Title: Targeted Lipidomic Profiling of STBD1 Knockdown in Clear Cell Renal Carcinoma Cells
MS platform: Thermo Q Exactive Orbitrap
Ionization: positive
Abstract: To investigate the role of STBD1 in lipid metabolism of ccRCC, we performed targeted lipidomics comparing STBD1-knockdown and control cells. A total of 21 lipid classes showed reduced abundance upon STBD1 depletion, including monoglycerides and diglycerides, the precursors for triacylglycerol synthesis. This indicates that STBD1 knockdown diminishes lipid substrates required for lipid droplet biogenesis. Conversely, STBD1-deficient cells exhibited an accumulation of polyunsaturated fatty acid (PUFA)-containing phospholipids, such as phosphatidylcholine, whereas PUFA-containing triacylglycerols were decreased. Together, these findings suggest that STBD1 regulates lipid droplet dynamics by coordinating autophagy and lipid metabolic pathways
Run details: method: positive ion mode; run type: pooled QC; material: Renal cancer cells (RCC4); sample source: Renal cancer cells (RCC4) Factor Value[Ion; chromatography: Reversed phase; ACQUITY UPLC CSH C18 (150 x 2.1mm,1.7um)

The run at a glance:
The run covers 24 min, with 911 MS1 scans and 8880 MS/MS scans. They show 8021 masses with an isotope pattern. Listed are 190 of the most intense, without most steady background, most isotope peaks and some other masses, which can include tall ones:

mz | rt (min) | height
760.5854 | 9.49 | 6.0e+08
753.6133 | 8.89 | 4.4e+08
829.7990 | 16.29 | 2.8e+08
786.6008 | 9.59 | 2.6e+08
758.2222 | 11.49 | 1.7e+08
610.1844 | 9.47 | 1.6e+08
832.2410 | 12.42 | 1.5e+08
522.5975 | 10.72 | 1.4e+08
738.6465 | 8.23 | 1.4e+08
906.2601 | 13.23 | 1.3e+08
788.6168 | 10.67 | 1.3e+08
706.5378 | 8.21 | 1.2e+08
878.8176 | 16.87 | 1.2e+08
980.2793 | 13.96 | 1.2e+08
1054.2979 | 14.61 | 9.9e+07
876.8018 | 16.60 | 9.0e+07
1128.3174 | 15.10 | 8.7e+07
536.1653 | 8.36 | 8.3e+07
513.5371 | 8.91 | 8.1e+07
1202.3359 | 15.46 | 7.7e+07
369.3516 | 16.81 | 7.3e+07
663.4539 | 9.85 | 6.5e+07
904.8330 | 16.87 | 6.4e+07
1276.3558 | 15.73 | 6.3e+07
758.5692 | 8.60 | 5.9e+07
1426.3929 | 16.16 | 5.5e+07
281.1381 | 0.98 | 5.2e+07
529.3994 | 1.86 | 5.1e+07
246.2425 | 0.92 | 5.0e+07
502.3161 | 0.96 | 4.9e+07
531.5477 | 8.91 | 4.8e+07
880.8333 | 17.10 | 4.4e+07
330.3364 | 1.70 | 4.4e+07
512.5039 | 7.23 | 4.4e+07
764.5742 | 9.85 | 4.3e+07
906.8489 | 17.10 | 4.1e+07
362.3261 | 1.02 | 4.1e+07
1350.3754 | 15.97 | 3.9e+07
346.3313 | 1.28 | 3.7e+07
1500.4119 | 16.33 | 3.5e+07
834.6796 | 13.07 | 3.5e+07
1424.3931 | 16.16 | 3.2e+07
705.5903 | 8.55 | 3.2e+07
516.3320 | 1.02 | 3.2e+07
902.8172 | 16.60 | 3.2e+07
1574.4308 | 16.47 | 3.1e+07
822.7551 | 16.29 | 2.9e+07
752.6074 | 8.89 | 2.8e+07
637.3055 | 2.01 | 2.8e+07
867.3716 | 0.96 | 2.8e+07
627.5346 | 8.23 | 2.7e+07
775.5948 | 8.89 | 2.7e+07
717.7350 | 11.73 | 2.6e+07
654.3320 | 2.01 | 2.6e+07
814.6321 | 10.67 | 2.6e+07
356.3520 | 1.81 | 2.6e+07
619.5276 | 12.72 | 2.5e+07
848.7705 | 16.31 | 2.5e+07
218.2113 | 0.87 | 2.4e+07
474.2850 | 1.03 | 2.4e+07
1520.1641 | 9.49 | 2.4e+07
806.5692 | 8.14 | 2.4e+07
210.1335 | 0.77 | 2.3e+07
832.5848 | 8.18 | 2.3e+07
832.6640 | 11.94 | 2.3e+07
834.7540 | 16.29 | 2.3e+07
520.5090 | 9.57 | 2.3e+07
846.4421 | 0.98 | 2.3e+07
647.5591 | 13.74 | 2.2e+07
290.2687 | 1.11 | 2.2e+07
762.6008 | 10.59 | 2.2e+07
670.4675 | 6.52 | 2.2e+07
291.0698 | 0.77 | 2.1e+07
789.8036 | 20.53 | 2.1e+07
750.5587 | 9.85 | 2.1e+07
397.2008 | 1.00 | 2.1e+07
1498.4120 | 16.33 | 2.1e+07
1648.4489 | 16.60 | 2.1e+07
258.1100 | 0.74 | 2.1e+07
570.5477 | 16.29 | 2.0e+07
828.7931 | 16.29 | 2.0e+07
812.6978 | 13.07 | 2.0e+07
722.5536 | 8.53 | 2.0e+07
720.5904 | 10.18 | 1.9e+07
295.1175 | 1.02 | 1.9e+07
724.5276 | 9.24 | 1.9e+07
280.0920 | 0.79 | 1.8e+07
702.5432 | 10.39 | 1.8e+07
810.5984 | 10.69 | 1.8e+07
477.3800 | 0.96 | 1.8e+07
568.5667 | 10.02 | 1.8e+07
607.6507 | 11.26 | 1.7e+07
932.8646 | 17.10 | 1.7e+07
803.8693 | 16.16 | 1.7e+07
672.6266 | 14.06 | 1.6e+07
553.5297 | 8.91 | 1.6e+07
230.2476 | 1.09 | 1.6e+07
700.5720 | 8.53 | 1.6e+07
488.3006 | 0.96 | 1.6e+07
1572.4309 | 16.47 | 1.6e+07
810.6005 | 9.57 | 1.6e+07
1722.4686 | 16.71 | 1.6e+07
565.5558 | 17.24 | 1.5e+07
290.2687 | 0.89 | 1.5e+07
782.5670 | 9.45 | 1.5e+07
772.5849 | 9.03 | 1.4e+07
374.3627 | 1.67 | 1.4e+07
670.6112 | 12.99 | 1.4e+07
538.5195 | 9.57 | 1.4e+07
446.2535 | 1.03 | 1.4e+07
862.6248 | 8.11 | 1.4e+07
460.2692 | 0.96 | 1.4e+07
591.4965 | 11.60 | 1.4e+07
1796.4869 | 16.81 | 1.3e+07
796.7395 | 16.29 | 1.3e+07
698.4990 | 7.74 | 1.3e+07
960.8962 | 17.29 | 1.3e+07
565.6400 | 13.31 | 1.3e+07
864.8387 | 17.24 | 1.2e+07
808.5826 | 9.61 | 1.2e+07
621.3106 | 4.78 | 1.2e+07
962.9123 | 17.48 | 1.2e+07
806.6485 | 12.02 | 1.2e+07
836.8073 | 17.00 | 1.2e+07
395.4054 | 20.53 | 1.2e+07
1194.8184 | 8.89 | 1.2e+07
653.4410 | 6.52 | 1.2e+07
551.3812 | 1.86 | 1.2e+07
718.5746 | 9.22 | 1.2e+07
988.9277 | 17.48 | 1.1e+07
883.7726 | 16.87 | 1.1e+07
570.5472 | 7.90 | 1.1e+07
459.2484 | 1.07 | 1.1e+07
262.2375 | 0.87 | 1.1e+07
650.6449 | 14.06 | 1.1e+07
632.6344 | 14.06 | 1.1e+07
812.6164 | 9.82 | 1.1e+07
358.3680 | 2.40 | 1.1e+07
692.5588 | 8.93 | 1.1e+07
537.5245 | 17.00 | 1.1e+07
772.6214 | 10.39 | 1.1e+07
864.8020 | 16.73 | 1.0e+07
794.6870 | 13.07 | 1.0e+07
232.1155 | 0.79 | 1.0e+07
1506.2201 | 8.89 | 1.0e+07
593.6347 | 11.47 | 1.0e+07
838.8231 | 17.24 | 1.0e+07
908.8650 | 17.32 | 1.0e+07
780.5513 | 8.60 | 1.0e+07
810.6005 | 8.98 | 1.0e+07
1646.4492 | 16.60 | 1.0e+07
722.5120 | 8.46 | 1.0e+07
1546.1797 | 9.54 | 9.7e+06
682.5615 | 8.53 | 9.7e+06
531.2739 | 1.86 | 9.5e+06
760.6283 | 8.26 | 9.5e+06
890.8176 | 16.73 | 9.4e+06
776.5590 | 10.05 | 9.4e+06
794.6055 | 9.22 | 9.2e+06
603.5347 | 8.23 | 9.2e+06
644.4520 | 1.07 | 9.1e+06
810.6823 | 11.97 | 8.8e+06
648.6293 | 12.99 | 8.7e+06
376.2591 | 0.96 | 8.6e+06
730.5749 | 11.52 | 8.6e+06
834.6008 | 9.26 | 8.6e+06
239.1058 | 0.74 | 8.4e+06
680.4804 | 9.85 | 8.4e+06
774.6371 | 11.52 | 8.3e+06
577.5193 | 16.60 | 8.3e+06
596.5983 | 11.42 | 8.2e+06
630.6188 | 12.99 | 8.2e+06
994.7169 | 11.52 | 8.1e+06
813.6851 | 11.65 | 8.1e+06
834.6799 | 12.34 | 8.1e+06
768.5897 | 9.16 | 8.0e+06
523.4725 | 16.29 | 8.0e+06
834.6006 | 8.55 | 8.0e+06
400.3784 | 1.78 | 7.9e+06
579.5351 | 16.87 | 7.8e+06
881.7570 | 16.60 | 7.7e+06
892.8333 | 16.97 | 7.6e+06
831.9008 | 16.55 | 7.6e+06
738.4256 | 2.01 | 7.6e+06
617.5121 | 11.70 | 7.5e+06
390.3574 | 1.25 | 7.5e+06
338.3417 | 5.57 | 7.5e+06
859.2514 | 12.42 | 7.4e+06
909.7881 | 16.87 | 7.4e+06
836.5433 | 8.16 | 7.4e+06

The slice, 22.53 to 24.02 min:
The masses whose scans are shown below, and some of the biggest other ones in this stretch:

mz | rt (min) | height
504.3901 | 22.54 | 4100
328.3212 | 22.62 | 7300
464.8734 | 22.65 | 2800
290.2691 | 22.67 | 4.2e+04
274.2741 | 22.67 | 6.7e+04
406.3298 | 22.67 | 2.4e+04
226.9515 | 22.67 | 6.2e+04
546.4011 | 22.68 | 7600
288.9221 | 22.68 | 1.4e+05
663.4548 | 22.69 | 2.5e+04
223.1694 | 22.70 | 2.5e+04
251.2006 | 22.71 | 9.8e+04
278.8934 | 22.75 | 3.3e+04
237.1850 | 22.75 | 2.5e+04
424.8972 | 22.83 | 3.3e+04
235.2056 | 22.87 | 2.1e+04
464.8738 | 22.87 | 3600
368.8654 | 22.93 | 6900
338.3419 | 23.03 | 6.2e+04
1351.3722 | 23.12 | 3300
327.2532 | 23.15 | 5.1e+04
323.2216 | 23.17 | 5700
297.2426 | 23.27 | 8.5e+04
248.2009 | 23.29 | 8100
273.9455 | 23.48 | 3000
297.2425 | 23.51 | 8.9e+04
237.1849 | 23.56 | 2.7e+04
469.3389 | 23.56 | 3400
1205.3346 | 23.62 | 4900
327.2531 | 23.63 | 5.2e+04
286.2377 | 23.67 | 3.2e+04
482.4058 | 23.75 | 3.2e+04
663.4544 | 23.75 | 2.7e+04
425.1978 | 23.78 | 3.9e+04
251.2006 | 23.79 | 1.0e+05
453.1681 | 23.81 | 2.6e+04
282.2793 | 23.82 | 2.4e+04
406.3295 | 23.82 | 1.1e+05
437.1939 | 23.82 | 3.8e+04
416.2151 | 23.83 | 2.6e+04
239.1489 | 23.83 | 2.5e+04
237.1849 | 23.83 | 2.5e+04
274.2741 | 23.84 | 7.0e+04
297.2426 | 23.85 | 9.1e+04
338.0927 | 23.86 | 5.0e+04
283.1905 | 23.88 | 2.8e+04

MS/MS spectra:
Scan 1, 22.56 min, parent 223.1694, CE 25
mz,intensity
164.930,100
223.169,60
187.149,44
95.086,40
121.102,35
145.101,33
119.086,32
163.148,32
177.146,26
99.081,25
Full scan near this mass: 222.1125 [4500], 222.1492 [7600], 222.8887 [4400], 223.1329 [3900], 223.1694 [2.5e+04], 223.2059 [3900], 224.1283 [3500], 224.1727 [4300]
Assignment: Tentative composition C14H23O2+. The spectrum may be mixed.
Ranked candidates for C14H22O2 [M+H]+:
- CC1(O)CCC2CCC(=O)C3C(C21)C3(C)C 11%
- 5-[(4-propan-2-ylcyclohexen-1-yl)methyl]oxolan-2-one, CC(C)C1CC=C(CC2CCC(=O)O2)CC1 8%
- CC(C)C1CCC2(C)CC(=O)C3CCC12O3 6%
- Norketoagarofuran, CC1(C)OC23CC1CCC2(C)CCCC3=O 5%
- C=C1CCC2C(CC2(C)C)C(=O)CCC1O 4%
- something else 66%
Peaks:
- 95.086 C7H11+ loss of C7H12O2
- 99.081 C6H11O+ loss of C8H12O
- 119.086 C9H11+ loss of C5H12O2
- 121.102 C9H13+ loss of C5H10O2
- 145.101 C11H13+
- 163.148 C12H19+ loss of C2H4O2
- 187.149 C14H19+ loss of 2 H2O
- 223.169 C14H23O2+ (precursor)

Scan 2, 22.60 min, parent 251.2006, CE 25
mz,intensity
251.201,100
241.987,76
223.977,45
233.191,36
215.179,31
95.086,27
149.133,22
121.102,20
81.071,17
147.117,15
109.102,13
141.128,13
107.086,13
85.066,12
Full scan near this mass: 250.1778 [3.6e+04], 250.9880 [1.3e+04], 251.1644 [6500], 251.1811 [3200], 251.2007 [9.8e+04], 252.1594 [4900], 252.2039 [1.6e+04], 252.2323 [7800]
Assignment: Composition C16H27O2+; not identified further.
Peaks:
- 81.071 C6H9+ loss of C10H18O2
- 85.066 C5H9O+ loss of C11H18O
- 95.086 C7H11+ loss of C9H16O2
- 107.086 C8H11+ loss of C8H16O2
- 109.102 C8H13+ loss of C8H14O2
- 121.102 C9H13+ loss of C7H14O2
- 141.128 C9H17O+ loss of C7H10O
- 147.117 C11H15+ loss of C5H12O2
- 149.133 C11H17+ loss of C5H10O2
- 233.191 C16H25O+ loss of H2O
- 251.201 C16H27O2+ (precursor)

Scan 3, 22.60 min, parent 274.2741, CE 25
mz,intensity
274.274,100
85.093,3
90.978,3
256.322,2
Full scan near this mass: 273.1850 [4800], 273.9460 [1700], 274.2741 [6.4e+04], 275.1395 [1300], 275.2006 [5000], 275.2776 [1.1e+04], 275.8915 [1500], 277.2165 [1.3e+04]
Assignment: Tentative composition C16H36NO2+.

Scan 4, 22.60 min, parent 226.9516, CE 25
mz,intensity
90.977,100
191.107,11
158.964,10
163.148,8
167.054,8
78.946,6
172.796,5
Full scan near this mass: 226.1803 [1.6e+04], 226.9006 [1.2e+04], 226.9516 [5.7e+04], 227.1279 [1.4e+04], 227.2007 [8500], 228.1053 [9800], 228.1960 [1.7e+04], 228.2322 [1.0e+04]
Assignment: Likely salt cluster ion.

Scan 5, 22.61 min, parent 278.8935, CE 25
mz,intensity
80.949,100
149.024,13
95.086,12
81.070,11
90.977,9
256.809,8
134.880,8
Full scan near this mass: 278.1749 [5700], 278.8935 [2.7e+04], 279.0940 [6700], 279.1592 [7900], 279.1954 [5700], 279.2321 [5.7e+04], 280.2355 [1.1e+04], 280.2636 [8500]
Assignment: Likely inorganic or metal-containing ion. A better scan would help confirm this. The spectrum may be mixed.

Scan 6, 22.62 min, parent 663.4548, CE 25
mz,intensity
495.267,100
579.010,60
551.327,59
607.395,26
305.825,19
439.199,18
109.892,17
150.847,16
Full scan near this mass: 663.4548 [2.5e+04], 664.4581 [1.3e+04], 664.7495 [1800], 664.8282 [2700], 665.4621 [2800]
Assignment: Composition C42H64O4P+; not identified further. A better scan would help confirm this.

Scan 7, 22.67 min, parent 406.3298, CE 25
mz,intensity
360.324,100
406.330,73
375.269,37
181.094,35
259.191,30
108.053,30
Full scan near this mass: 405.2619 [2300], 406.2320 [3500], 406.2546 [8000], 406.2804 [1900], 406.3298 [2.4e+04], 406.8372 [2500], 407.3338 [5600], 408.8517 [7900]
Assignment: Tentative composition C23H45NNaO3+. A better scan would help confirm this.

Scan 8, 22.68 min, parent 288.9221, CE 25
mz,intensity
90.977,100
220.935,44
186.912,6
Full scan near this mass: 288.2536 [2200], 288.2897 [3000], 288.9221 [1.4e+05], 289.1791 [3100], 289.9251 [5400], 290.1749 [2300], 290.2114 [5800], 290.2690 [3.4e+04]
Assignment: Likely inorganic or metal-containing ion. A better scan would help confirm this.

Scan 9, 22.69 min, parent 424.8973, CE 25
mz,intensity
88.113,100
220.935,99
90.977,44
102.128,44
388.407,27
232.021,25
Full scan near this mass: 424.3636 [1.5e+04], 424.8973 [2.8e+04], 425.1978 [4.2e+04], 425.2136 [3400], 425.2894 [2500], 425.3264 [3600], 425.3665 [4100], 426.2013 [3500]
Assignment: Likely inorganic or metal-containing ion. The spectrum may be mixed.

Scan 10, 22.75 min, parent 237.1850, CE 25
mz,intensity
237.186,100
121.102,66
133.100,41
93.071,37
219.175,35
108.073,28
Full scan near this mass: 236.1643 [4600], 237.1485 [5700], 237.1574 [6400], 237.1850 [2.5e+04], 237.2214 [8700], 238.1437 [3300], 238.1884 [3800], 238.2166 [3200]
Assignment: Composition C15H25O2+; not identified further.
Peaks:
- 93.071 C7H9+ loss of C8H16O2
- 121.102 C9H13+ loss of C6H12O2
- 219.175 C15H23O+ loss of H2O
- 237.186 C15H25O2+ (precursor)

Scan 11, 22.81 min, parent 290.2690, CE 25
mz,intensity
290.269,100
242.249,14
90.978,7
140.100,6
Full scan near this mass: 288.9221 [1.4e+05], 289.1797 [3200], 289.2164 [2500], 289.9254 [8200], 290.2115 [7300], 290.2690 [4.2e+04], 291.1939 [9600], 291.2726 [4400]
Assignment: Composition C16H36NO3+; not identified further.
Ranked candidates for C16H32O3 [M+NH4]+:
- 16-hydroxypalmitic acid, O=C(O)CCCCCCCCCCCCCCCO 10%
- something else 90%
Peaks:
- 242.249 C15H32NO+ loss of CH4O2
- 290.269 C16H36NO3+ (precursor)

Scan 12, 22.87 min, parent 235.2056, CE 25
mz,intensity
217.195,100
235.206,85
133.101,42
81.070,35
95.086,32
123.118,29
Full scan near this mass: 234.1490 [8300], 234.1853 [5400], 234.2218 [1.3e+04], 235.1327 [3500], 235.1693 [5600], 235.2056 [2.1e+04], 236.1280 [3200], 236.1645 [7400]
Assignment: Composition C16H27O+; not identified further.
Ranked candidates for C16H26O [M+H]+:
- CC12CCCC3CC1C1(CCCC1)C(O)C32C 7%
- 2-butyl-4-prop-2-enyl-1-oxaspiro[4.5]dec-3-ene, C=CCC1=CC(CCCC)OC12CCCCC2 4%
- something else 89%
Peaks:
- 81.070 C6H9+ loss of C10H18O
- 95.086 C7H11+ loss of C9H16O
- 123.118 C9H15+ loss of C7H12O
- 133.101 C10H13+ loss of C6H14O
- 217.195 C16H25+ loss of H2O
- 235.206 C16H27O+ (precursor)

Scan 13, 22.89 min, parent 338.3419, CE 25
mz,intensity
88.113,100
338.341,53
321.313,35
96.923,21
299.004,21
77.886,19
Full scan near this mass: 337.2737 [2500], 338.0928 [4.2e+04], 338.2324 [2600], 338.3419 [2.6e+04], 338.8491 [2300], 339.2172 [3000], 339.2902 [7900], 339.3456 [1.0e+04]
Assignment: Composition C22H44NO+; not identified further.
Peaks:
- 88.113 C5H14N+
- 338.341 C22H44NO+ (precursor)

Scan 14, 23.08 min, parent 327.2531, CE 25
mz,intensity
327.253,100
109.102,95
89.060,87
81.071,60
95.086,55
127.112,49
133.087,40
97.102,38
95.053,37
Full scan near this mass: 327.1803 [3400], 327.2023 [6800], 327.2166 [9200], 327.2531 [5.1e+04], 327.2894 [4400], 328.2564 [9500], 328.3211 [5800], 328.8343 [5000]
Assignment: Composition C19H35O4+; not identified further.
Peaks:
- 81.071 C6H9+
- 95.086 C7H11+
- 97.102 C7H13+
- 109.102 C8H13+
- 127.112 C8H15O+
- 327.253 C19H35O4+ (precursor)

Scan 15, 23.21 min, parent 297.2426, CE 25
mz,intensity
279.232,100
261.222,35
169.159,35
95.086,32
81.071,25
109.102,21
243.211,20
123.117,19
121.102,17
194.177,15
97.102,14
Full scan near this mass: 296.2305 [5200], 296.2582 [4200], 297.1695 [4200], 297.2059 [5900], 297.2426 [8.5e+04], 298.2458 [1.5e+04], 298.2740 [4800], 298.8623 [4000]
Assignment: Composition C18H33O3+; not identified further.
Peaks:
- 81.071 C6H9+
- 95.086 C7H11+
- 97.102 C7H13+
- 109.102 C8H13+ loss of C10H20O3
- 121.102 C9H13+ loss of C9H20O3
- 123.117 C9H15+ loss of C9H18O3
- 169.159 C11H21O+ loss of C7H12O2
- 261.222 C18H29O+ loss of 2 H2O
- 279.232 C18H31O2+ loss of H2O

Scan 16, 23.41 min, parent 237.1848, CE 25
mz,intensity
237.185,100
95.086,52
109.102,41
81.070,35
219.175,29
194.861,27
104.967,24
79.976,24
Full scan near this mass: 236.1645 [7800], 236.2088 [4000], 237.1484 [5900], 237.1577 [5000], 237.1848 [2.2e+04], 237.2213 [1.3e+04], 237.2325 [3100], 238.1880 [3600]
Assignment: Composition C15H25O2+; not identified further.
Ranked candidates for C15H24O2 [M+H]+:
- Prehelminthosporol, C=C1C2C(O)OCC3C2C(C(C)C)CCC13C 7%
- CC1C(=O)CC2CC3CC(C)(C)C(O)C3C21C 4%
- something else 89%
Peaks:
- 81.070 C6H9+ loss of C9H16O2
- 95.086 C7H11+ loss of C8H14O2
- 109.102 C8H13+ loss of C7H12O2
- 219.175 C15H23O+ loss of H2O
- 237.185 C15H25O2+ (precursor)

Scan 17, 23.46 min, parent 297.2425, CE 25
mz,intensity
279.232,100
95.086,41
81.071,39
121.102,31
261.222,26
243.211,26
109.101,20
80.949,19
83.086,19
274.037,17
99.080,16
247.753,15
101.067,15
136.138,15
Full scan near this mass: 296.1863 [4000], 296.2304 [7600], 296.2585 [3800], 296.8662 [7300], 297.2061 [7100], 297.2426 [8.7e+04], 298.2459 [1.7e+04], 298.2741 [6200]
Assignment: Composition C18H33O3+; not identified further.
Peaks:
- 81.071 C6H9+
- 83.086 C6H11+
- 95.086 C7H11+
- 99.080 C6H11O+ loss of C12H22O2
- 109.101 C8H13+ loss of C10H20O3
- 121.102 C9H13+ loss of C9H20O3
- 243.211 C18H27+ loss of 3 H2O
- 261.222 C18H29O+ loss of 2 H2O
- 279.232 C18H31O2+ loss of H2O

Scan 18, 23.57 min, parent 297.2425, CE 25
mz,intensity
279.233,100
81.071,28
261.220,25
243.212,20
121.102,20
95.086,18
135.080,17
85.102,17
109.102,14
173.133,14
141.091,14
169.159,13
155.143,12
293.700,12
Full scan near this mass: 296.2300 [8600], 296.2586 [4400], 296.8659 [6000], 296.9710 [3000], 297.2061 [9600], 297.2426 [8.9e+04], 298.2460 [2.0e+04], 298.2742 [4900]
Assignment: Composition C18H33O3+; not identified further.
Peaks:
- 81.071 C6H9+
- 85.102 C6H13+
- 95.086 C7H11+
- 109.102 C8H13+ loss of C10H20O3
- 121.102 C9H13+ loss of C9H20O3
- 141.091 C8H13O2+ loss of C10H20O
- 155.143 C10H19O+ loss of C8H14O2
- 169.159 C11H21O+ loss of C7H12O2
- 243.212 C18H27+ loss of 3 H2O
- 279.233 C18H31O2+ loss of H2O

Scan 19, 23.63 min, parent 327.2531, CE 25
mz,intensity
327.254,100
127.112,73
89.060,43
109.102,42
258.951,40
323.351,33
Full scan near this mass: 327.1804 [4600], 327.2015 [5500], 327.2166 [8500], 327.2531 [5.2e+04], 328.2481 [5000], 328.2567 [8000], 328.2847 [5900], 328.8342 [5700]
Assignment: Composition C19H35O4+; not identified further.
Peaks:
- 109.102 C8H13+
- 127.112 C8H15O+
- 327.254 C19H35O4+ (precursor)

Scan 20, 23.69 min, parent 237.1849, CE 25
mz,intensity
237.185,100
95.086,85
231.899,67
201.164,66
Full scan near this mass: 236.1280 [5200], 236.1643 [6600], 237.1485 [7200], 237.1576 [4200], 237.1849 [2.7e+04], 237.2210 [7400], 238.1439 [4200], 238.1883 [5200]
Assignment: Composition C15H25O2+; not identified further.
Peaks:
- 95.086 C7H11+ loss of C8H14O2
- 201.164 C15H21+ loss of 2 H2O
- 237.185 C15H25O2+ (precursor)

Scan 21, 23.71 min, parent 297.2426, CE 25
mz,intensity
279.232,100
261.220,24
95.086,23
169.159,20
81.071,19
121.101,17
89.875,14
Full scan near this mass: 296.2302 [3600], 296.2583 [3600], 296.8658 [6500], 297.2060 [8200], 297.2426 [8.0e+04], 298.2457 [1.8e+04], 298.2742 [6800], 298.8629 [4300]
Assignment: Composition C18H33O3+; not identified further.
Peaks:
- 81.071 C6H9+
- 95.086 C7H11+
- 121.101 C9H13+ loss of C9H20O3
- 169.159 C11H21O+ loss of C7H12O2
- 279.232 C18H31O2+ loss of H2O

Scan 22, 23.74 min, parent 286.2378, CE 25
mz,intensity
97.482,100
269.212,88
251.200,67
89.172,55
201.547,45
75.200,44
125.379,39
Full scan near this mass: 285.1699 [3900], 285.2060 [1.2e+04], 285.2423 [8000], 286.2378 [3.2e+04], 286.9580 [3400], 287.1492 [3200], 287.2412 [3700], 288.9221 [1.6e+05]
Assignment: Composition C16H32NO3+; not identified further. Some main peaks are unassigned, so the spectrum may be mixed.

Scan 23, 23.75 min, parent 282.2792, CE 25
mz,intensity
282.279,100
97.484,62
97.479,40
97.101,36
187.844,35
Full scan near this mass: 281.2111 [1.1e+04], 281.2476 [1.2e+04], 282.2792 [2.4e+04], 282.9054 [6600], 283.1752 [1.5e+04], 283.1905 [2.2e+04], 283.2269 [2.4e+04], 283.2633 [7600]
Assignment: Composition C18H36NO+; not identified further. A better scan would help confirm this. Some main peaks are unassigned, so the spectrum may be mixed.

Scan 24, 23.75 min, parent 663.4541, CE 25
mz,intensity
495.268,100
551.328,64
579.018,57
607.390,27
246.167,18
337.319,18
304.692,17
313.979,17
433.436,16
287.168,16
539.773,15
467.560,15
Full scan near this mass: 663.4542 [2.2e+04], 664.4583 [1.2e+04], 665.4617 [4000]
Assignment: [M+H]+ of C42H63O4P; a weak lead is Tris(2,4-di-tert-butylphenyl)phosphate, CC(C)(C)c1ccc(OP(=O)(Oc2ccc(C(C)(C)C)cc2C(C)(C)C)Oc2ccc(C(C)(C)C)cc2C(C)(C)C)c(C(C)(C)C)c1 or something close to it.

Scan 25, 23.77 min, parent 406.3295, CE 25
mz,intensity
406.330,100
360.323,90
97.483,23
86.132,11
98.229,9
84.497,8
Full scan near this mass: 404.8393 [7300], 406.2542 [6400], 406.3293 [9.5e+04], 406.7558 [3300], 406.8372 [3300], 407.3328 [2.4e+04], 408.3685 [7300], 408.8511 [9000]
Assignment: Tentative composition C23H45NNaO3+. A better scan would help confirm this.

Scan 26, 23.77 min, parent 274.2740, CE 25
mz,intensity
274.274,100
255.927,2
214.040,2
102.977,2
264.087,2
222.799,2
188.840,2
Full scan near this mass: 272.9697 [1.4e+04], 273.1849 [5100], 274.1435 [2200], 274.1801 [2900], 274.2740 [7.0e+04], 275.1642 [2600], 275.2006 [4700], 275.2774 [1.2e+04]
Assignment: Tentative composition C16H36NO2+.

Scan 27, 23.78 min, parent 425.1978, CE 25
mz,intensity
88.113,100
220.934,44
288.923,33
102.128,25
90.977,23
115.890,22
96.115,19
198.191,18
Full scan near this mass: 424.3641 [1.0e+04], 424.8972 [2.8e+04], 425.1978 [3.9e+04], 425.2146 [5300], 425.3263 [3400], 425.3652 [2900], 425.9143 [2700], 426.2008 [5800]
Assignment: Fragments with one fitting formula: 102.128 C6H16N+, 88.113 C5H14N+. The spectrum may be mixed.

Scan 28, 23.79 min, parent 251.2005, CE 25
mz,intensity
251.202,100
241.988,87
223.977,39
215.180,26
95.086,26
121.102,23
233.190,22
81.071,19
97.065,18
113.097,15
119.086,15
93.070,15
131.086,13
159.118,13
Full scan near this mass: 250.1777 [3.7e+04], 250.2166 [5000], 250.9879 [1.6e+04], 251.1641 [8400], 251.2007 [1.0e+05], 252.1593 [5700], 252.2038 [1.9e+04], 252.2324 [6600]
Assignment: Composition C16H27O2+; not identified further.
Peaks:
- 81.071 C6H9+ loss of C10H18O2
- 93.070 C7H9+ loss of C9H18O2
- 95.086 C7H11+ loss of C9H16O2
- 97.065 C6H9O+ loss of C10H18O
- 113.097 C7H13O+ loss of C9H14O
- 119.086 C9H11+ loss of C7H16O2
- 121.102 C9H13+ loss of C7H14O2
- 131.086 C10H11+
- 215.180 C16H23+ loss of 2 H2O
- 233.190 C16H25O+ loss of H2O
- 251.202 C16H27O2+ (precursor)

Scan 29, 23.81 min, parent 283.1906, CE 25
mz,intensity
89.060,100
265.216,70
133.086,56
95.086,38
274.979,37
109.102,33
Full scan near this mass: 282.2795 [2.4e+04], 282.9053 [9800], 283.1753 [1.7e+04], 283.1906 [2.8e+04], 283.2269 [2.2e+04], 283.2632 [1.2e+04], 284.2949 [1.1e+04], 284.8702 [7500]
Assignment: Tentative composition C16H27O4+. A better scan would help confirm this. The spectrum may be mixed.
Peaks:
- 95.086 C7H11+ loss of C9H16O4
- 109.102 C8H13+ loss of C8H14O4

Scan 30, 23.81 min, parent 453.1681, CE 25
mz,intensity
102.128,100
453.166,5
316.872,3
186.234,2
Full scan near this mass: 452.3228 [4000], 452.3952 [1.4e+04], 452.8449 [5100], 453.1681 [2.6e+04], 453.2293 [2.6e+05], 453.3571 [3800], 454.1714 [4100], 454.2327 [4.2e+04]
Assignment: Tentative composition C24H30KO6+. Another ion of the same compound would help confirm this. Some main peaks are unassigned, so the spectrum may be mixed. The spectrum may be mixed.

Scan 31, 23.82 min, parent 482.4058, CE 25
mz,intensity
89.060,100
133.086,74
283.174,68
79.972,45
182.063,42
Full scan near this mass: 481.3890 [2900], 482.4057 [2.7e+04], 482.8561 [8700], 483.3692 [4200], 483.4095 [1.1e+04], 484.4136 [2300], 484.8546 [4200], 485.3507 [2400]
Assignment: C25H56NO7+; most likely C25H52O7 as [M+NH4]+. No structure assigned. Likely class: Organooxygen compounds. A better scan would help confirm this.
Ranked candidates for C25H52O7 [M+NH4]+:
- CCCCCCCCCCCCCOCCOCCOCCOCCOCCOCCO 23%
- CCCCCCCCCCCC(C)OCCOCCOCCOCCOCCOCCO (in silico) 5%
- something else 72%

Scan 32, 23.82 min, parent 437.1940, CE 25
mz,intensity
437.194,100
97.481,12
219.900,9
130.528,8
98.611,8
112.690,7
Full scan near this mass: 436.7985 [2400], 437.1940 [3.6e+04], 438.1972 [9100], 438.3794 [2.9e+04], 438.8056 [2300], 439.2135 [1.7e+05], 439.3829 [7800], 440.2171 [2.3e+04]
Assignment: Tentative composition C24H30NaO6+. Another ion of the same compound would help confirm this.

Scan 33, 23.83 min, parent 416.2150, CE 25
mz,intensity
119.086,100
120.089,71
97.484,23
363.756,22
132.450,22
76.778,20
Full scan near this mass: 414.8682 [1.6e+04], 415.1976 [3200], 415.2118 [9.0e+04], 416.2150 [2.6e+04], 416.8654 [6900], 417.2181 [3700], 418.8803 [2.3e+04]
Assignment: Tentative composition C24H31O6+. The selected precursor is its M+1 isotope peak.

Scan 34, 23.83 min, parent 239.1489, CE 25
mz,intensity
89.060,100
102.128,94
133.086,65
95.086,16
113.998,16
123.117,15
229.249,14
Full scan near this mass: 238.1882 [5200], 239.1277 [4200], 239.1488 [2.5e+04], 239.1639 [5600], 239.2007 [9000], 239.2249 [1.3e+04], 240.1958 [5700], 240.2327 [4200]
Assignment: [M+H]+ of C10H22O6; best candidate, uncertain: pentaethylene glycol, OCCOCCOCCOCCOCCO. The spectrum may be mixed.
Ranked candidates for C10H22O6 [M+H]+:
- pentaethylene glycol, OCCOCCOCCOCCOCCO 61%
- something else 39%
Peaks:
- 89.060 C4H9O2+ loss of C6H14O4
- 95.086 C7H11+
- 123.117 C9H15+
- 133.086 C6H13O3+ loss of C4H10O3

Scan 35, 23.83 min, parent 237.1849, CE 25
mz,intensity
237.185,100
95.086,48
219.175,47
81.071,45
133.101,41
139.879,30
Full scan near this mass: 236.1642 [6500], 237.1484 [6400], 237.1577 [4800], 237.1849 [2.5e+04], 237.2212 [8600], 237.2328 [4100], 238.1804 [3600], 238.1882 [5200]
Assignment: C15H25O2+; most likely C15H24O2 as [M+H]+. No structure assigned. The spectrum may be mixed.
Ranked candidates for C15H24O2 [M+H]+:
- Capsidiol, C=C(C)C1CC=C2C(O)CC(O)C(C)C2(C)C1 33%
- C=C1C2C(O)CC3C2C(C)(C)C(O)CCC13C 8%
- CC1CC2=C(COC2)C(O)C2CC(C)(C)CC12 5%
- something else 54%
Peaks:
- 81.071 C6H9+ loss of C9H16O2
- 95.086 C7H11+ loss of C8H14O2
- 133.101 C10H13+ loss of C5H12O2
- 219.175 C15H23O+ loss of H2O
- 237.185 C15H25O2+ (precursor)

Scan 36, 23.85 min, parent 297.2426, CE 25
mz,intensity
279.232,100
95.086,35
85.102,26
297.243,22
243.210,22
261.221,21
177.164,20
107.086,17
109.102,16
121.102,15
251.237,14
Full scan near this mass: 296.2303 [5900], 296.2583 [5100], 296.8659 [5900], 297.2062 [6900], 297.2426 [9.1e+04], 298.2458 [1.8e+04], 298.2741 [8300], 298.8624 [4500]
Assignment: Composition C18H33O3+; not identified further.
Peaks:
- 85.102 C6H13+
- 95.086 C7H11+
- 107.086 C8H11+ loss of C10H22O3
- 109.102 C8H13+ loss of C10H20O3
- 121.102 C9H13+ loss of C9H20O3
- 177.164 C13H21+ loss of C5H12O3
- 279.232 C18H31O2+ loss of H2O
- 297.243 C18H33O3+ (precursor)

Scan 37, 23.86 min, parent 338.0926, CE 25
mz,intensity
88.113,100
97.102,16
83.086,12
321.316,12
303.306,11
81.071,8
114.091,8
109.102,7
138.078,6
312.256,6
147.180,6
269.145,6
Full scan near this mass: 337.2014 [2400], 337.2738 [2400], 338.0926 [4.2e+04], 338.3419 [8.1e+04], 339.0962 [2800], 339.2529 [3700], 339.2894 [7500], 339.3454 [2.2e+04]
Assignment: Fragments with one fitting formula: 138.078 C5H8N5+, 109.102 C8H13+, 97.102 C7H13+, 88.113 C5H14N+, 83.086 C6H11+, 81.071 C6H9+. The spectrum may be mixed.

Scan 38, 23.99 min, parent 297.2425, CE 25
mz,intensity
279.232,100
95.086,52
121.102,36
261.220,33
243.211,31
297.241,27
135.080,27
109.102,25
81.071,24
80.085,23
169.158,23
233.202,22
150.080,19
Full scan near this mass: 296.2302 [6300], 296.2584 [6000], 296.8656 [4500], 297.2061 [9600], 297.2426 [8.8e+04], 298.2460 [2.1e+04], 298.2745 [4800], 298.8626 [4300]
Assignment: Composition C18H33O3+; not identified further.
Peaks:
- 81.071 C6H9+
- 95.086 C7H11+
- 109.102 C8H13+ loss of C10H20O3
- 121.102 C9H13+ loss of C9H20O3
- 279.232 C18H31O2+ loss of H2O
- 297.241 C18H33O3+ (precursor)

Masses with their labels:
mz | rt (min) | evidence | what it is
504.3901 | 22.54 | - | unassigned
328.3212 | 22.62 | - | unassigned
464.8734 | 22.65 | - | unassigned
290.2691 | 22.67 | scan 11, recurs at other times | C16H36NO3+ (perhaps background, or a peak's tail)
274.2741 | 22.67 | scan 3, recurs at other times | tentatively C16H36NO2+ (perhaps background, or a peak's tail)
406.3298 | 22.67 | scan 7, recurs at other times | tentatively C23H45NNaO3+ (perhaps background, or a peak's tail)
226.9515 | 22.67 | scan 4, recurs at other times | probably a salt cluster ion (perhaps background, or a peak's tail)
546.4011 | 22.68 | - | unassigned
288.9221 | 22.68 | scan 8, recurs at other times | probably an inorganic or metal-containing ion (perhaps background, or a peak's tail)
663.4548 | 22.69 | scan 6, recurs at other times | probably C42H64O4P+ (perhaps background, or a peak's tail)
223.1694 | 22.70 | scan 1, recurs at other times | tentatively C14H23O2+ (the spectrum may be mixed) (perhaps background, or a peak's tail)
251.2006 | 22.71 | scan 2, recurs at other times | C16H27O2+ (perhaps background, or a peak's tail)
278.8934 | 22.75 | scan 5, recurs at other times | probably an inorganic or metal-containing ion (perhaps background, or a peak's tail)
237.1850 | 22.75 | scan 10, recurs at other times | C15H25O2+ (perhaps background, or a peak's tail)
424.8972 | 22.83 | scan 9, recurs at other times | probably an inorganic or metal-containing ion (perhaps background, or a peak's tail)
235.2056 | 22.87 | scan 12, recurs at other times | C16H27O+ (perhaps background, or a peak's tail)
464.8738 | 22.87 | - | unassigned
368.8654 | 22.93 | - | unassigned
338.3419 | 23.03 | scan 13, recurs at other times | C22H44NO+ (perhaps background, or a peak's tail)
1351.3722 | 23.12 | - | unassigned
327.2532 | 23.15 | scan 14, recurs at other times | C19H35O4+ (perhaps background, or a peak's tail)
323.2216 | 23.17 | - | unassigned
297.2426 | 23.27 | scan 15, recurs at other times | C18H33O3+ (perhaps background, or a peak's tail)
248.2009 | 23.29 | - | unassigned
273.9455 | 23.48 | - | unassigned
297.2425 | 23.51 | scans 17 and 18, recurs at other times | C18H33O3+ (perhaps background, or a peak's tail)
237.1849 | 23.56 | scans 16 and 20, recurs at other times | C15H25O2+ (perhaps background, or a peak's tail)
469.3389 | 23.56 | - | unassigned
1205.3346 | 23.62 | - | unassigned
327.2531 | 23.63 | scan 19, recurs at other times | C19H35O4+ (perhaps background, or a peak's tail)
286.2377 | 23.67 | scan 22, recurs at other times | probably C16H32NO3+ (the spectrum may be mixed) (perhaps background, or a peak's tail)
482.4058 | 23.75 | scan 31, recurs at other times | probably C25H52O7 [M+NH4]+ (perhaps background, or a peak's tail)
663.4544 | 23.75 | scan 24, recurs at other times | tentatively Tris(2,4-di-tert-butylphenyl)phosphate or an isomer, C42H63O4P [M+H]+, usually a lab contaminant (perhaps background, or a peak's tail)
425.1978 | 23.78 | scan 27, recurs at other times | unassigned (perhaps background, or a peak's tail)
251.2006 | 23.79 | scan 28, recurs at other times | C16H27O2+ (perhaps background, or a peak's tail)
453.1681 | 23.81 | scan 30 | tentatively C24H30KO6+ (the spectrum may be mixed)
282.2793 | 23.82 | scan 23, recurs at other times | probably C18H36NO+ (the spectrum may be mixed) (perhaps background, or a peak's tail)
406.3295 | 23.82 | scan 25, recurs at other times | tentatively C23H45NNaO3+ (perhaps background, or a peak's tail)
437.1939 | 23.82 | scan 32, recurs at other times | tentatively C24H30NaO6+ (perhaps background, or a peak's tail)
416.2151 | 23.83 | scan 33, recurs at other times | perhaps an isotope peak of C24H31O6+ (perhaps background, or a peak's tail)
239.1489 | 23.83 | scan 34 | tentatively pentaethylene glycol, C10H22O6 [M+H]+ (the spectrum may be mixed), usually a lab contaminant
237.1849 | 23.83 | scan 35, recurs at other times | probably C15H24O2 [M+H]+ (the spectrum may be mixed) (perhaps background, or a peak's tail)
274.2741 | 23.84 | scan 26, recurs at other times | tentatively C16H36NO2+ (perhaps background, or a peak's tail)
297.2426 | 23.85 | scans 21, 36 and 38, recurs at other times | C18H33O3+ (perhaps background, or a peak's tail)
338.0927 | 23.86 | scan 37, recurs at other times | unassigned (perhaps background, or a peak's tail)
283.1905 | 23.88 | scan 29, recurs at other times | tentatively C16H27O4+ (the spectrum may be mixed) (perhaps background, or a peak's tail)